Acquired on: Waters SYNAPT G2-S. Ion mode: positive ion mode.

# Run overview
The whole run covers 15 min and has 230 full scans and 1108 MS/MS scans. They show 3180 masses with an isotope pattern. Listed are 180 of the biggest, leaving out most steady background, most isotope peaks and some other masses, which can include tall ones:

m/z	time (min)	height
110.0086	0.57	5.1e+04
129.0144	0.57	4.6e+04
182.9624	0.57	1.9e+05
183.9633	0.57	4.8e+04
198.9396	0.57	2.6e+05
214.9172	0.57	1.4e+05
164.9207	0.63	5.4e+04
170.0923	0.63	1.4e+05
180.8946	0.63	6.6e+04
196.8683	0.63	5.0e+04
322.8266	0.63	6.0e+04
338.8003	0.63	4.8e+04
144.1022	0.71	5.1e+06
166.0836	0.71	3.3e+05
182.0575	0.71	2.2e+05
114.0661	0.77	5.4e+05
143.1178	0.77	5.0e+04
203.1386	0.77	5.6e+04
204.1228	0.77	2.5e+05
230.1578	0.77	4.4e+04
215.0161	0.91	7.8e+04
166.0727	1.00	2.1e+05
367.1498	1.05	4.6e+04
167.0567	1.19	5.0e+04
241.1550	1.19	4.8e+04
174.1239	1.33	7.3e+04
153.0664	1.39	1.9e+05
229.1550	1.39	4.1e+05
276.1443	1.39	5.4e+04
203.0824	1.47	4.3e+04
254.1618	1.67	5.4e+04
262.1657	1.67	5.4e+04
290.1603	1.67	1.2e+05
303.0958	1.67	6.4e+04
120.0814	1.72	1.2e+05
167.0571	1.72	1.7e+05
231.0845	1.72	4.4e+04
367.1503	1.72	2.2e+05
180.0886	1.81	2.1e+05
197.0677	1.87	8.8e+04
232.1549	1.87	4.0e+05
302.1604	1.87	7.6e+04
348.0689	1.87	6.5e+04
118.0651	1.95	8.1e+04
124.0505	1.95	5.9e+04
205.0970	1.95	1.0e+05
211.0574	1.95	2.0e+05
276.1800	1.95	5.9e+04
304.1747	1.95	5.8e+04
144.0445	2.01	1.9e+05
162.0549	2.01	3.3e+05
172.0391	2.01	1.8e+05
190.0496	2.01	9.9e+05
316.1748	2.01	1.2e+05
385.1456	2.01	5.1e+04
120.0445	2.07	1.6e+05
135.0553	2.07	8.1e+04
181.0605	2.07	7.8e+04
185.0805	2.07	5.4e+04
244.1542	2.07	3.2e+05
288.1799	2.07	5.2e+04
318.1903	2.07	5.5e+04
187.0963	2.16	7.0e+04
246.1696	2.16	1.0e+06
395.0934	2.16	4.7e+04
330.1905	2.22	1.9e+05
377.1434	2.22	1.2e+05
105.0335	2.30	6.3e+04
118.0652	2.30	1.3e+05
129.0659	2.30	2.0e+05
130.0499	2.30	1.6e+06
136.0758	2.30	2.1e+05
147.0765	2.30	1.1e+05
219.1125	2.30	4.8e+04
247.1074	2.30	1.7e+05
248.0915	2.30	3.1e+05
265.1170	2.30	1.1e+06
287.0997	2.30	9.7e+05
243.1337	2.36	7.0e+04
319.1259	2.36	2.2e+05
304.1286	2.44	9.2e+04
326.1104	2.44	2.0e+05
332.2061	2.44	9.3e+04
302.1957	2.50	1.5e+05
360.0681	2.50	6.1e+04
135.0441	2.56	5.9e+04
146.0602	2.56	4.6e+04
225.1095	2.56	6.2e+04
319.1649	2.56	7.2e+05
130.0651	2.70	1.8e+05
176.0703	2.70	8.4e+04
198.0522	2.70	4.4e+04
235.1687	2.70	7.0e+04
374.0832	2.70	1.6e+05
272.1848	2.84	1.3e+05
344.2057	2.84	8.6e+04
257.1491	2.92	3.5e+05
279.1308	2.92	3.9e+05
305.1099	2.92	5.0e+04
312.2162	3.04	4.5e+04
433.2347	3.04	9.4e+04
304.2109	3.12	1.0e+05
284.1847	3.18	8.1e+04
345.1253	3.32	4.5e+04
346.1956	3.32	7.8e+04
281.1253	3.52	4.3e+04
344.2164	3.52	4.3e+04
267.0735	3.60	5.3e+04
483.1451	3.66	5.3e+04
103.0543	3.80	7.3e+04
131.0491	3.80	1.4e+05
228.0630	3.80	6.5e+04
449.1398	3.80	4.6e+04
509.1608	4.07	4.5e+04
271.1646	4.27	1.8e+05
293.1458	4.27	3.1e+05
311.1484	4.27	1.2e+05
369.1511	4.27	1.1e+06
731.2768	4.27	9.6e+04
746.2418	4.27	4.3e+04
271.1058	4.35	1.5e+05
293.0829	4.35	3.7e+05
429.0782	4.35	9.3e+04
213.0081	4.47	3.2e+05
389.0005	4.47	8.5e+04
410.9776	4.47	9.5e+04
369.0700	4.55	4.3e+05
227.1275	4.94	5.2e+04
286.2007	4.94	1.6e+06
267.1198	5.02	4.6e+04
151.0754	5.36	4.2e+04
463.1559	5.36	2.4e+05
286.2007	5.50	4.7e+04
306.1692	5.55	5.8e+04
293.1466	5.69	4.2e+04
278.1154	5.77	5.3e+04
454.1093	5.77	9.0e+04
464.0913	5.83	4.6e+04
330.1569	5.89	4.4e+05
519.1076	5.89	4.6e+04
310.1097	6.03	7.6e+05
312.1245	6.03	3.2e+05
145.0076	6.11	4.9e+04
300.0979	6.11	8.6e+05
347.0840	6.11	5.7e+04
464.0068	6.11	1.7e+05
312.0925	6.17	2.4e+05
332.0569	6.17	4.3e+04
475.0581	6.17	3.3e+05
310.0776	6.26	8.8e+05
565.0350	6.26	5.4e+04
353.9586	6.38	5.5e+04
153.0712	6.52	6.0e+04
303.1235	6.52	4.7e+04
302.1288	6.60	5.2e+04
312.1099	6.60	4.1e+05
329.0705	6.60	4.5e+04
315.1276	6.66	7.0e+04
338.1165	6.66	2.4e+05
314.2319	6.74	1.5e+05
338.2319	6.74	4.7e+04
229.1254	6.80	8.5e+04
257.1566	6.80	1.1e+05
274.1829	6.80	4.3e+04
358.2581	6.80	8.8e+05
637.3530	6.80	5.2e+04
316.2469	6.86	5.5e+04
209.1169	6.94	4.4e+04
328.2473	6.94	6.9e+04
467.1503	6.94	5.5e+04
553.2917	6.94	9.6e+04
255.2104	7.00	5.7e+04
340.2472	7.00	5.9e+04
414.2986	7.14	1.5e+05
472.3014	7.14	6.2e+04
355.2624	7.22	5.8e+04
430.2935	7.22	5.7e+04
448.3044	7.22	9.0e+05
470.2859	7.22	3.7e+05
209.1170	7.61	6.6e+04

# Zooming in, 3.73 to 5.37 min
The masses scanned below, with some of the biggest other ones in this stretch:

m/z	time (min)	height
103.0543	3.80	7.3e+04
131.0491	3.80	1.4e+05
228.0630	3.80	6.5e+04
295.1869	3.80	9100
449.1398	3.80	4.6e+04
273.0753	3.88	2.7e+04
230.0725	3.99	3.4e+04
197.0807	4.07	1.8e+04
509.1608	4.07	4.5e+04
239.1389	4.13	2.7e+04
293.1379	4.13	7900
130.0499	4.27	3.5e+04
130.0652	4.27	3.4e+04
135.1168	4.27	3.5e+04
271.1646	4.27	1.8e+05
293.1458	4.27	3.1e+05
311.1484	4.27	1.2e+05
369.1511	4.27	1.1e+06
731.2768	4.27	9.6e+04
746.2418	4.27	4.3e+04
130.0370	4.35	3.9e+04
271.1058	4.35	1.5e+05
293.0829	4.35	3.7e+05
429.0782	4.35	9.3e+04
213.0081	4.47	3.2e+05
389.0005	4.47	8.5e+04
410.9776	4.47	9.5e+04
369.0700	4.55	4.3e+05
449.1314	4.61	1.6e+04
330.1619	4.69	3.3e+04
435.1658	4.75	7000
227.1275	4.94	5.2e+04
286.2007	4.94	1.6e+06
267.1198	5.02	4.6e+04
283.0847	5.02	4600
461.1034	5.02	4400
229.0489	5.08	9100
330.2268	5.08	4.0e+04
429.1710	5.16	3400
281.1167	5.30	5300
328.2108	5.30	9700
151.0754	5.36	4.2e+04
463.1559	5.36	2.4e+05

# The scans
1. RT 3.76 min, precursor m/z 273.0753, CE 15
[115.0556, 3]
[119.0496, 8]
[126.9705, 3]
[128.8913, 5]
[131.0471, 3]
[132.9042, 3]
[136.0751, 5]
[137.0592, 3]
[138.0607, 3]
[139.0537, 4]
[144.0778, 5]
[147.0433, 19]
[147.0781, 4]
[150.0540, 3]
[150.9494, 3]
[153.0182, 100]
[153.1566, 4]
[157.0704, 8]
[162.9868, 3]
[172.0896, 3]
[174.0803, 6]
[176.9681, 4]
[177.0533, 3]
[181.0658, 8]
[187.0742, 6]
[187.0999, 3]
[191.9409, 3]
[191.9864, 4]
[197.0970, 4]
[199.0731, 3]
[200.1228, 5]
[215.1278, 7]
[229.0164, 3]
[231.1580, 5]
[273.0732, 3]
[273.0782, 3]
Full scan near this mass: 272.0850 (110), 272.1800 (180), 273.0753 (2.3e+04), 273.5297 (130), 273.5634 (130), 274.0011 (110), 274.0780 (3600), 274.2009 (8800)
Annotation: The ion is C15H13O5+.
Annotated peaks: 119.0496 C8H7O+; 147.0433 C9H7O2+; 153.0182 C7H5O4+; 181.0658 C13H9O+ loss of C2H4O4; 187.0742 C12H11O2+ loss of C3H2O3; 273.0732 C15H13O5+ (precursor); 273.0782 C15H13O5+ (precursor)
Possible structures for C15H12O5 [M+H]+ (probability): 11% naringenin, O=C1CC(c2ccc(O)cc2)Oc2cc(O)cc(O)c21; 89% not listed

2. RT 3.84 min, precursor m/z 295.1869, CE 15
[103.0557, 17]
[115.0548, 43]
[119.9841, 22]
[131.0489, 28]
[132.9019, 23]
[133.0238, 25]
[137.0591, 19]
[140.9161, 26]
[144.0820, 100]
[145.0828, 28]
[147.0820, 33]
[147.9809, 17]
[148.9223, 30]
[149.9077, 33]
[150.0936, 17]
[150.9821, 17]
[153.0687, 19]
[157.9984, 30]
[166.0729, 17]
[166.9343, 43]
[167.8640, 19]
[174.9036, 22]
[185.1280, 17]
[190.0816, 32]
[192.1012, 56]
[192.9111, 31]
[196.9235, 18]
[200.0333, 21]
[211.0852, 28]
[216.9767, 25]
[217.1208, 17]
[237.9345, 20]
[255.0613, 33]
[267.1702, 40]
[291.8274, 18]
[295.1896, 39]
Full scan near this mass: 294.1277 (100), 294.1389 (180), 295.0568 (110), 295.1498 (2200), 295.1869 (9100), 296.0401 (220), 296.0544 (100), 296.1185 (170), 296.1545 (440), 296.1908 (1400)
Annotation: Not annotated.

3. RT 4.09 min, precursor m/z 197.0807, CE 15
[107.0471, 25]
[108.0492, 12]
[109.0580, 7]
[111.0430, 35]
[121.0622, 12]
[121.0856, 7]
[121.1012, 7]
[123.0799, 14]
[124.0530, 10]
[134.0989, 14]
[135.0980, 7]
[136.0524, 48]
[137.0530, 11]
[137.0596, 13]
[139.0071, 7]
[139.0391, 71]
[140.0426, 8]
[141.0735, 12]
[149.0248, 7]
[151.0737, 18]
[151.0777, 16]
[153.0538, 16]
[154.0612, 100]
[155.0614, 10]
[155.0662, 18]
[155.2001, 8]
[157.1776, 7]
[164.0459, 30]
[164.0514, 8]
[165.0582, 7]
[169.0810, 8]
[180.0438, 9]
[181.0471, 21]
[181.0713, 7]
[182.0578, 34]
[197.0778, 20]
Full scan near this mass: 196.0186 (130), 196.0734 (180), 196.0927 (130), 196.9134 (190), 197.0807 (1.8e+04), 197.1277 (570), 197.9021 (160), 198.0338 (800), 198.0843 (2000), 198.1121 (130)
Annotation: The ion is C10H13O4+.
Annotated peaks: 111.0430 C6H7O2+ loss of C4H6O2; 123.0799 C8H11O+ loss of C2H2O3; 137.0596 C8H9O2+ loss of C2H4O2; 139.0391 C7H7O3+ loss of C3H6O; 149.0248 C8H5O3+; 153.0538 C8H9O3+ loss of C2H4O
Possible structures for C10H12O4 [M+H]+ (probability): 11% p-Benzoquinone, 2,5-dimethoxy-3,6-dimethyl-, COC1=C(C)C(=O)C(OC)=C(C)C1=O; 8% 2,6-dimethoxy-3,5-dimethylcyclohexa-2,5-diene-1,4-dione, COC1=C(C)C(=O)C(C)=C(OC)C1=O; 7% 4,5-dimethoxy-3,6-dimethylcyclohexa-3,5-diene-1,2-dione, COC1=C(C)C(=O)C(=O)C(C)=C1OC; 6% Aurantiogliocladin, COC1=C(OC)C(=O)C(C)=C(C)C1=O; 68% not listed

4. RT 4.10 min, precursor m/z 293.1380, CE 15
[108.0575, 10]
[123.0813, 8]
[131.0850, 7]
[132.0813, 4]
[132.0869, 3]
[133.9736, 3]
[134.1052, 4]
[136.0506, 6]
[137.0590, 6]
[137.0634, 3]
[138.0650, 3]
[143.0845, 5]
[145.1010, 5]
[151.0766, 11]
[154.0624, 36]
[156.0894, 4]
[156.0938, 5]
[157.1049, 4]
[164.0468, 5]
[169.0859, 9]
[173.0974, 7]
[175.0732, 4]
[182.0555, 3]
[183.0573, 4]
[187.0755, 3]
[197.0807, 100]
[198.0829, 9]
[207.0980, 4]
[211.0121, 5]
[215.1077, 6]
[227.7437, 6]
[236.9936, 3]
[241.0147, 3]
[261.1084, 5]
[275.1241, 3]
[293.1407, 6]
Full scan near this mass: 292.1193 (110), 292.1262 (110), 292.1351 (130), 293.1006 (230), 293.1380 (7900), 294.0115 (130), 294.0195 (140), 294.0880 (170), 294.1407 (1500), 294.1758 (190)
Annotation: Ion formula probably C16H21O5+.
Annotated peaks: 123.0813 C8H11O+; 131.0850 C10H11+; 137.0590 C8H9O2+; 143.0845 C11H11+; 145.1010 C11H13+; 151.0766 C9H11O2+; 169.0859 C9H13O3+; 173.0974 C12H13O+; 197.0807 C10H13O4+ loss of C6H8O; 215.1077 C14H15O2+ loss of C2H6O3; 293.1407 C16H21O5+ (precursor)

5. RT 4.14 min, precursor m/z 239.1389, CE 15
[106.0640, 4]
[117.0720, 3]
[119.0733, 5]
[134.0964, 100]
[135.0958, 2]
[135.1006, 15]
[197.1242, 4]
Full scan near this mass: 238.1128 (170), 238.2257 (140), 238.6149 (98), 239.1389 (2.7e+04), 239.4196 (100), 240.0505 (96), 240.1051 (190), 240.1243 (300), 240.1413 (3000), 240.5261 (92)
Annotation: Likely formula C12H18N2O3 ([M+H]+, ion C12H19N2O3+).
Annotated peaks: 134.0964 C9H12N+
Possible structures for C12H18N2O3 [M+H]+ (probability): 21% CC(=O)NC(CCCCn1cccc1)C(=O)O (in silico); 79% not listed

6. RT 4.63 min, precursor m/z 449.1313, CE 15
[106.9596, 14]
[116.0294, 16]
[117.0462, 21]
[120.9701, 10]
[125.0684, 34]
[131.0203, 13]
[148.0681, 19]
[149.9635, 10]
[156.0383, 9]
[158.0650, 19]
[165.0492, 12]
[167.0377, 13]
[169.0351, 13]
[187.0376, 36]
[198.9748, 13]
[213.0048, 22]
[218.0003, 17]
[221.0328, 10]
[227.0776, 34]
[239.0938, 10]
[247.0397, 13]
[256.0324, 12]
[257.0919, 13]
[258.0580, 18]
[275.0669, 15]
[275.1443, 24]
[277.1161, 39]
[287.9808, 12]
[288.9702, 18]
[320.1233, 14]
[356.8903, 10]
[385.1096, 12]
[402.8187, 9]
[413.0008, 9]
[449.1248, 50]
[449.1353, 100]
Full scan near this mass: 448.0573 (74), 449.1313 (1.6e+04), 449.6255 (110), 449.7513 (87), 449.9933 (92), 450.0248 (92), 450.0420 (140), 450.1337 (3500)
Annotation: Unknown.

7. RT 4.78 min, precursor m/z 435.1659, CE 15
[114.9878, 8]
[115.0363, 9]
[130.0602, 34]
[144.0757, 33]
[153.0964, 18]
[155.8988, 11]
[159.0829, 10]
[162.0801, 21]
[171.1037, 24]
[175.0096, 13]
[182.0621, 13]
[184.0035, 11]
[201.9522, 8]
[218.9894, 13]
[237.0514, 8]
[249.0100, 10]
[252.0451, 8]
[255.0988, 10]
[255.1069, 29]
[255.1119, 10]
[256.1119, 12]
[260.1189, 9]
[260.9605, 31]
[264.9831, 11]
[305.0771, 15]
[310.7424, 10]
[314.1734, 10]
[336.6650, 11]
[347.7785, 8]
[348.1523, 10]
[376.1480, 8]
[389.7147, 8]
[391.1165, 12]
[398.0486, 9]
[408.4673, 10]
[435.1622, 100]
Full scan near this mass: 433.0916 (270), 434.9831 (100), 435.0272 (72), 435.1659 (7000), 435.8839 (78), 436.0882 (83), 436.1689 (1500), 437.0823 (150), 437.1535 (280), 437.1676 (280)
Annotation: Ion formula probably C22H27O9+. Another ion of the same compound would help confirm this. Much of the strong signal is not assigned to this ion.

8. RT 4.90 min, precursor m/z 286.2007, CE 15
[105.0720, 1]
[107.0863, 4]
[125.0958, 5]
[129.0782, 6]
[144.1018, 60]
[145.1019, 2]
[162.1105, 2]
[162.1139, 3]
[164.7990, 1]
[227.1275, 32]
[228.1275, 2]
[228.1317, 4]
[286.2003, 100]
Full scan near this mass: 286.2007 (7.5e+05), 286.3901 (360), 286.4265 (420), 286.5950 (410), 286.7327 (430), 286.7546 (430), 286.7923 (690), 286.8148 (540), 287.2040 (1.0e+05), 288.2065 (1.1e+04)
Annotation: The ion is C15H28NO4+.
Annotated peaks: 107.0863 C8H11+; 125.0958 C8H13O+; 144.1018 C7H14NO2+; 162.1139 C7H16NO3+; 227.1275 C12H19O4+ loss of C3H9N; 286.2003 C15H28NO4+ (precursor)

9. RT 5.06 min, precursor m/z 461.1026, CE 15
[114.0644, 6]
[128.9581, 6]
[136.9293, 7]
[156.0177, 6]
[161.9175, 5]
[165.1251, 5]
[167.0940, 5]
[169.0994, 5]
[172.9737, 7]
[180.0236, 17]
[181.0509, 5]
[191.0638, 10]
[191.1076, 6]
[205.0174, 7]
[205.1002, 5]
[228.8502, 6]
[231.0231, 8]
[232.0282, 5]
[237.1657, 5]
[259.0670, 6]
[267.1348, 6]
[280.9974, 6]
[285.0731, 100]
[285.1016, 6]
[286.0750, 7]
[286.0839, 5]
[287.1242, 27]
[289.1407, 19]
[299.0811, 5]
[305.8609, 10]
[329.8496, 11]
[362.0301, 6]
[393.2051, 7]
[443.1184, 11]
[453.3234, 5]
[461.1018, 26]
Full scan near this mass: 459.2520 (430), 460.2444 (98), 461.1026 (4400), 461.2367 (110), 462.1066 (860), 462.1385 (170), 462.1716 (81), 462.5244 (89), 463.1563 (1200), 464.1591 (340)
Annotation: Neutral losses: C6H8O6 to 285.0731. Formula candidates: C14H23N4NaO10P+ 0.17.

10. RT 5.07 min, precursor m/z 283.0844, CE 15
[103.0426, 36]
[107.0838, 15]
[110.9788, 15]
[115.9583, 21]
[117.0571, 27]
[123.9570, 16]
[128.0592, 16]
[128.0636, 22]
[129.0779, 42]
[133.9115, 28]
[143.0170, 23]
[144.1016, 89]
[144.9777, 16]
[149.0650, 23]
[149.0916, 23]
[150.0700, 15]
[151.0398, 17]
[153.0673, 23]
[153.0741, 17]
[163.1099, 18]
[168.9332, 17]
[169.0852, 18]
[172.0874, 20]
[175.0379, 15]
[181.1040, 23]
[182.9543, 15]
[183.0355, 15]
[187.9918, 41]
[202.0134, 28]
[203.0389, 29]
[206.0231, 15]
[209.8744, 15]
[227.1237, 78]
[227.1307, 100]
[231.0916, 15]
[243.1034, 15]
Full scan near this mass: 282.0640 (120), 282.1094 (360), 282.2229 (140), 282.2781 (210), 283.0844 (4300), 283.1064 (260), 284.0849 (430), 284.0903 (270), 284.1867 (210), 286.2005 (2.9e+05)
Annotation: Not annotated.

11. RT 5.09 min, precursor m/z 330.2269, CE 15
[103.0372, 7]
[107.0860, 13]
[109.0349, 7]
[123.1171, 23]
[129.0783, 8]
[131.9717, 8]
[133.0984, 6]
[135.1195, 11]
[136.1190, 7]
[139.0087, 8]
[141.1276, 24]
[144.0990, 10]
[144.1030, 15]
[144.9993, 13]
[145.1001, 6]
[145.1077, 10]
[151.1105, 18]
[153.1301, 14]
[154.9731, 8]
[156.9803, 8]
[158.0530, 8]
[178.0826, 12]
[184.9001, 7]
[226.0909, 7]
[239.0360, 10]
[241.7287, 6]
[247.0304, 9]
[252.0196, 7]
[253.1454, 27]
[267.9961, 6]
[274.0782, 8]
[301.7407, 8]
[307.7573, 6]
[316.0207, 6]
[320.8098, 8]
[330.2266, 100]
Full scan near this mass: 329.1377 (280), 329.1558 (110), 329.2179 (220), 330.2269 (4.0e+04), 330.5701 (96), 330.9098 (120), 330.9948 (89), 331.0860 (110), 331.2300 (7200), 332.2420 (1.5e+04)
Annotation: Ion formula probably C17H32NO5+.

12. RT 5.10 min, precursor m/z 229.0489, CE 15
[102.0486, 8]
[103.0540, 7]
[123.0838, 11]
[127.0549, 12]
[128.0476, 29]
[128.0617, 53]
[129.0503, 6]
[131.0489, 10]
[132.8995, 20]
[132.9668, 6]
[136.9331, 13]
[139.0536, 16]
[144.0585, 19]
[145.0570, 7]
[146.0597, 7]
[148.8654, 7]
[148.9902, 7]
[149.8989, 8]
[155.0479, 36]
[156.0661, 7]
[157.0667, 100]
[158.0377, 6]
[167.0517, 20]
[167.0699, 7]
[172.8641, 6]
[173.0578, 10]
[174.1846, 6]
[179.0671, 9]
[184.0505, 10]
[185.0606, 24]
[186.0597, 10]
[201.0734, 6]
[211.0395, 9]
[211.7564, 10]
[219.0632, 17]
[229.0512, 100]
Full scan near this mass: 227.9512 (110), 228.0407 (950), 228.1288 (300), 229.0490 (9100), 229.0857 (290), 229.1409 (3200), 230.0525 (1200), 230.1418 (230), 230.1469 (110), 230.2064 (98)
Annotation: The ion is C13H9O4+.

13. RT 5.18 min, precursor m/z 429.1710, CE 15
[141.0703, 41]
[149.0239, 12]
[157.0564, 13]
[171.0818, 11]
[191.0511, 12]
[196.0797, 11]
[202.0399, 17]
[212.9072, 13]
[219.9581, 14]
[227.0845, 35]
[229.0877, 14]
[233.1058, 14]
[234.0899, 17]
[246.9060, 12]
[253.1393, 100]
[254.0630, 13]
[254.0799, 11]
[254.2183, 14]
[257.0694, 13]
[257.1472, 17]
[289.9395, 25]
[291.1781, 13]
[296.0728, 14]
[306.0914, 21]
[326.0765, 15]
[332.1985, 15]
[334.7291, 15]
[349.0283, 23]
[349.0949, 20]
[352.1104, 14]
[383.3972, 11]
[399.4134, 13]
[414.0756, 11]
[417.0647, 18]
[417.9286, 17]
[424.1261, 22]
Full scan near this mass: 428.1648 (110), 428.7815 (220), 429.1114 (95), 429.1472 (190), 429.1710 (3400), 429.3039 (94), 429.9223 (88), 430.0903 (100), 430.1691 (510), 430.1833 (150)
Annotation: Neutral losses: C6H8O6 to 253.1393. By mass alone: 141.0703 C11H9+.

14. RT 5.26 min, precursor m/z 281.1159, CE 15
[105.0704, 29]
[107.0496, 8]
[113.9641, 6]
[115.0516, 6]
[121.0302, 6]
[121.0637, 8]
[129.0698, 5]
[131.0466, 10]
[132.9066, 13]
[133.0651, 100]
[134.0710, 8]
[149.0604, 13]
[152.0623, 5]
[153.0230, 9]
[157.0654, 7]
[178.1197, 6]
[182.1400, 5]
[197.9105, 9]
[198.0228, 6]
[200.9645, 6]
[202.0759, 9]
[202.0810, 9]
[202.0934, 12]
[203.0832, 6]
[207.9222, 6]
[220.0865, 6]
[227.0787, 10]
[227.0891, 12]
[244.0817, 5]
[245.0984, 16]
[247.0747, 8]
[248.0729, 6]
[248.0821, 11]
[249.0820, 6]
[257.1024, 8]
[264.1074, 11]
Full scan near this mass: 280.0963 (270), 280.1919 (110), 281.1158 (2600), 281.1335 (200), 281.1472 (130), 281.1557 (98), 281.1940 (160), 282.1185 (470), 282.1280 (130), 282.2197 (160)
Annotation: Ion formula probably C18H17O3+.
Annotated peaks: 105.0704 C8H9+; 107.0496 C7H7O+; 121.0637 C8H9O+; 129.0698 C10H9+; 133.0651 C9H9O+; 149.0604 C9H9O2+; 157.0654 C11H9O+; 245.0984 C18H13O+ loss of 2 H2O; 247.0747 C17H11O2+

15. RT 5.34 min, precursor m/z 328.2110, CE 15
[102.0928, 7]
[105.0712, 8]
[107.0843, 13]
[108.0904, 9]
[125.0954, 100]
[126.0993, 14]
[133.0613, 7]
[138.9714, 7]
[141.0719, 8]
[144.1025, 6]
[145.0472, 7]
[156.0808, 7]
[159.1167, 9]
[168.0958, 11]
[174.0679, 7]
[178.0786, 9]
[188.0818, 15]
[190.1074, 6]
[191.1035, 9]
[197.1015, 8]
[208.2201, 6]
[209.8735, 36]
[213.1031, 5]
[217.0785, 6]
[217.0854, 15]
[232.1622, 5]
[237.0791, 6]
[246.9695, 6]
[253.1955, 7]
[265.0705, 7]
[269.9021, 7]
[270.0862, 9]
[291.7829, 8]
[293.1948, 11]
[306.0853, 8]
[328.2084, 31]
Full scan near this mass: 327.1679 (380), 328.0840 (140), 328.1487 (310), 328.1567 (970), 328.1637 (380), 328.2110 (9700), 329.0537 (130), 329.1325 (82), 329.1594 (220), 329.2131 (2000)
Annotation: Ion formula probably C17H30NO5+. The call may need more than this one scan.
Annotated peaks: 102.0928 C5H12NO+; 105.0712 C8H9+; 107.0843 C8H11+; 125.0954 C8H13O+; 144.1025 C7H14NO2+; 156.0808 C11H10N+; 159.1167 C12H15+; 190.1074 C8H16NO4+; 328.2084 C17H30NO5+ (precursor)

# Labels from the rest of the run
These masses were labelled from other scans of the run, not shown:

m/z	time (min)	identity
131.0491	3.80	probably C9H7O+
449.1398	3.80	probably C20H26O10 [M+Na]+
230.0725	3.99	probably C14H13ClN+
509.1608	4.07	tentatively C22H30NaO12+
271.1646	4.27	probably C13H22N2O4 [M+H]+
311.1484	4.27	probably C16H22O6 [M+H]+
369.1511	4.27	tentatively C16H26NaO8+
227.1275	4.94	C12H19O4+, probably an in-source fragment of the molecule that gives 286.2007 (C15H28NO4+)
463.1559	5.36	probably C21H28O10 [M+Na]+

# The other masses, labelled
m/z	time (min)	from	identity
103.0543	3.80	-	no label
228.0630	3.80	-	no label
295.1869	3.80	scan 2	no label
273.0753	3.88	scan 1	C15H13O5+
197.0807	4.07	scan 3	C10H13O4+
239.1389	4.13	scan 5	probably C12H18N2O3 [M+H]+
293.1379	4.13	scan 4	tentatively C16H21O5+
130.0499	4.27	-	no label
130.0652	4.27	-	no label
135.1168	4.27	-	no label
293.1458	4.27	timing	probably [M+Na]+ of the molecule that gives 271.1646 (C13H22N2O4)
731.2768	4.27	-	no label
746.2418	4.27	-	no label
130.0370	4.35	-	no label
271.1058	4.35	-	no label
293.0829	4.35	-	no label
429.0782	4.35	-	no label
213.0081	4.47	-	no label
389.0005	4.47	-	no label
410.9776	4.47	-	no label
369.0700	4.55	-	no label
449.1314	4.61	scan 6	no label
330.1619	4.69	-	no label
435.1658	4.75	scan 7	tentatively C22H27O9+ (the spectrum may be mixed)
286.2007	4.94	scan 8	C15H28NO4+
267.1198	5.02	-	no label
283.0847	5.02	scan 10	no label
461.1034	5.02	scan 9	no label
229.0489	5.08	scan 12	probably C13H9O4+
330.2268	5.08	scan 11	tentatively C17H32NO5+
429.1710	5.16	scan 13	no label
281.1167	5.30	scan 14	tentatively C18H17O3+
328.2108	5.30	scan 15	tentatively C17H30NO5+
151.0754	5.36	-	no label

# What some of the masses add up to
- At 4.27 min, 2 masses probably come from one molecule, C13H22N2O4: 271.1646 [M+H]+ and 293.1458 [M+Na]+.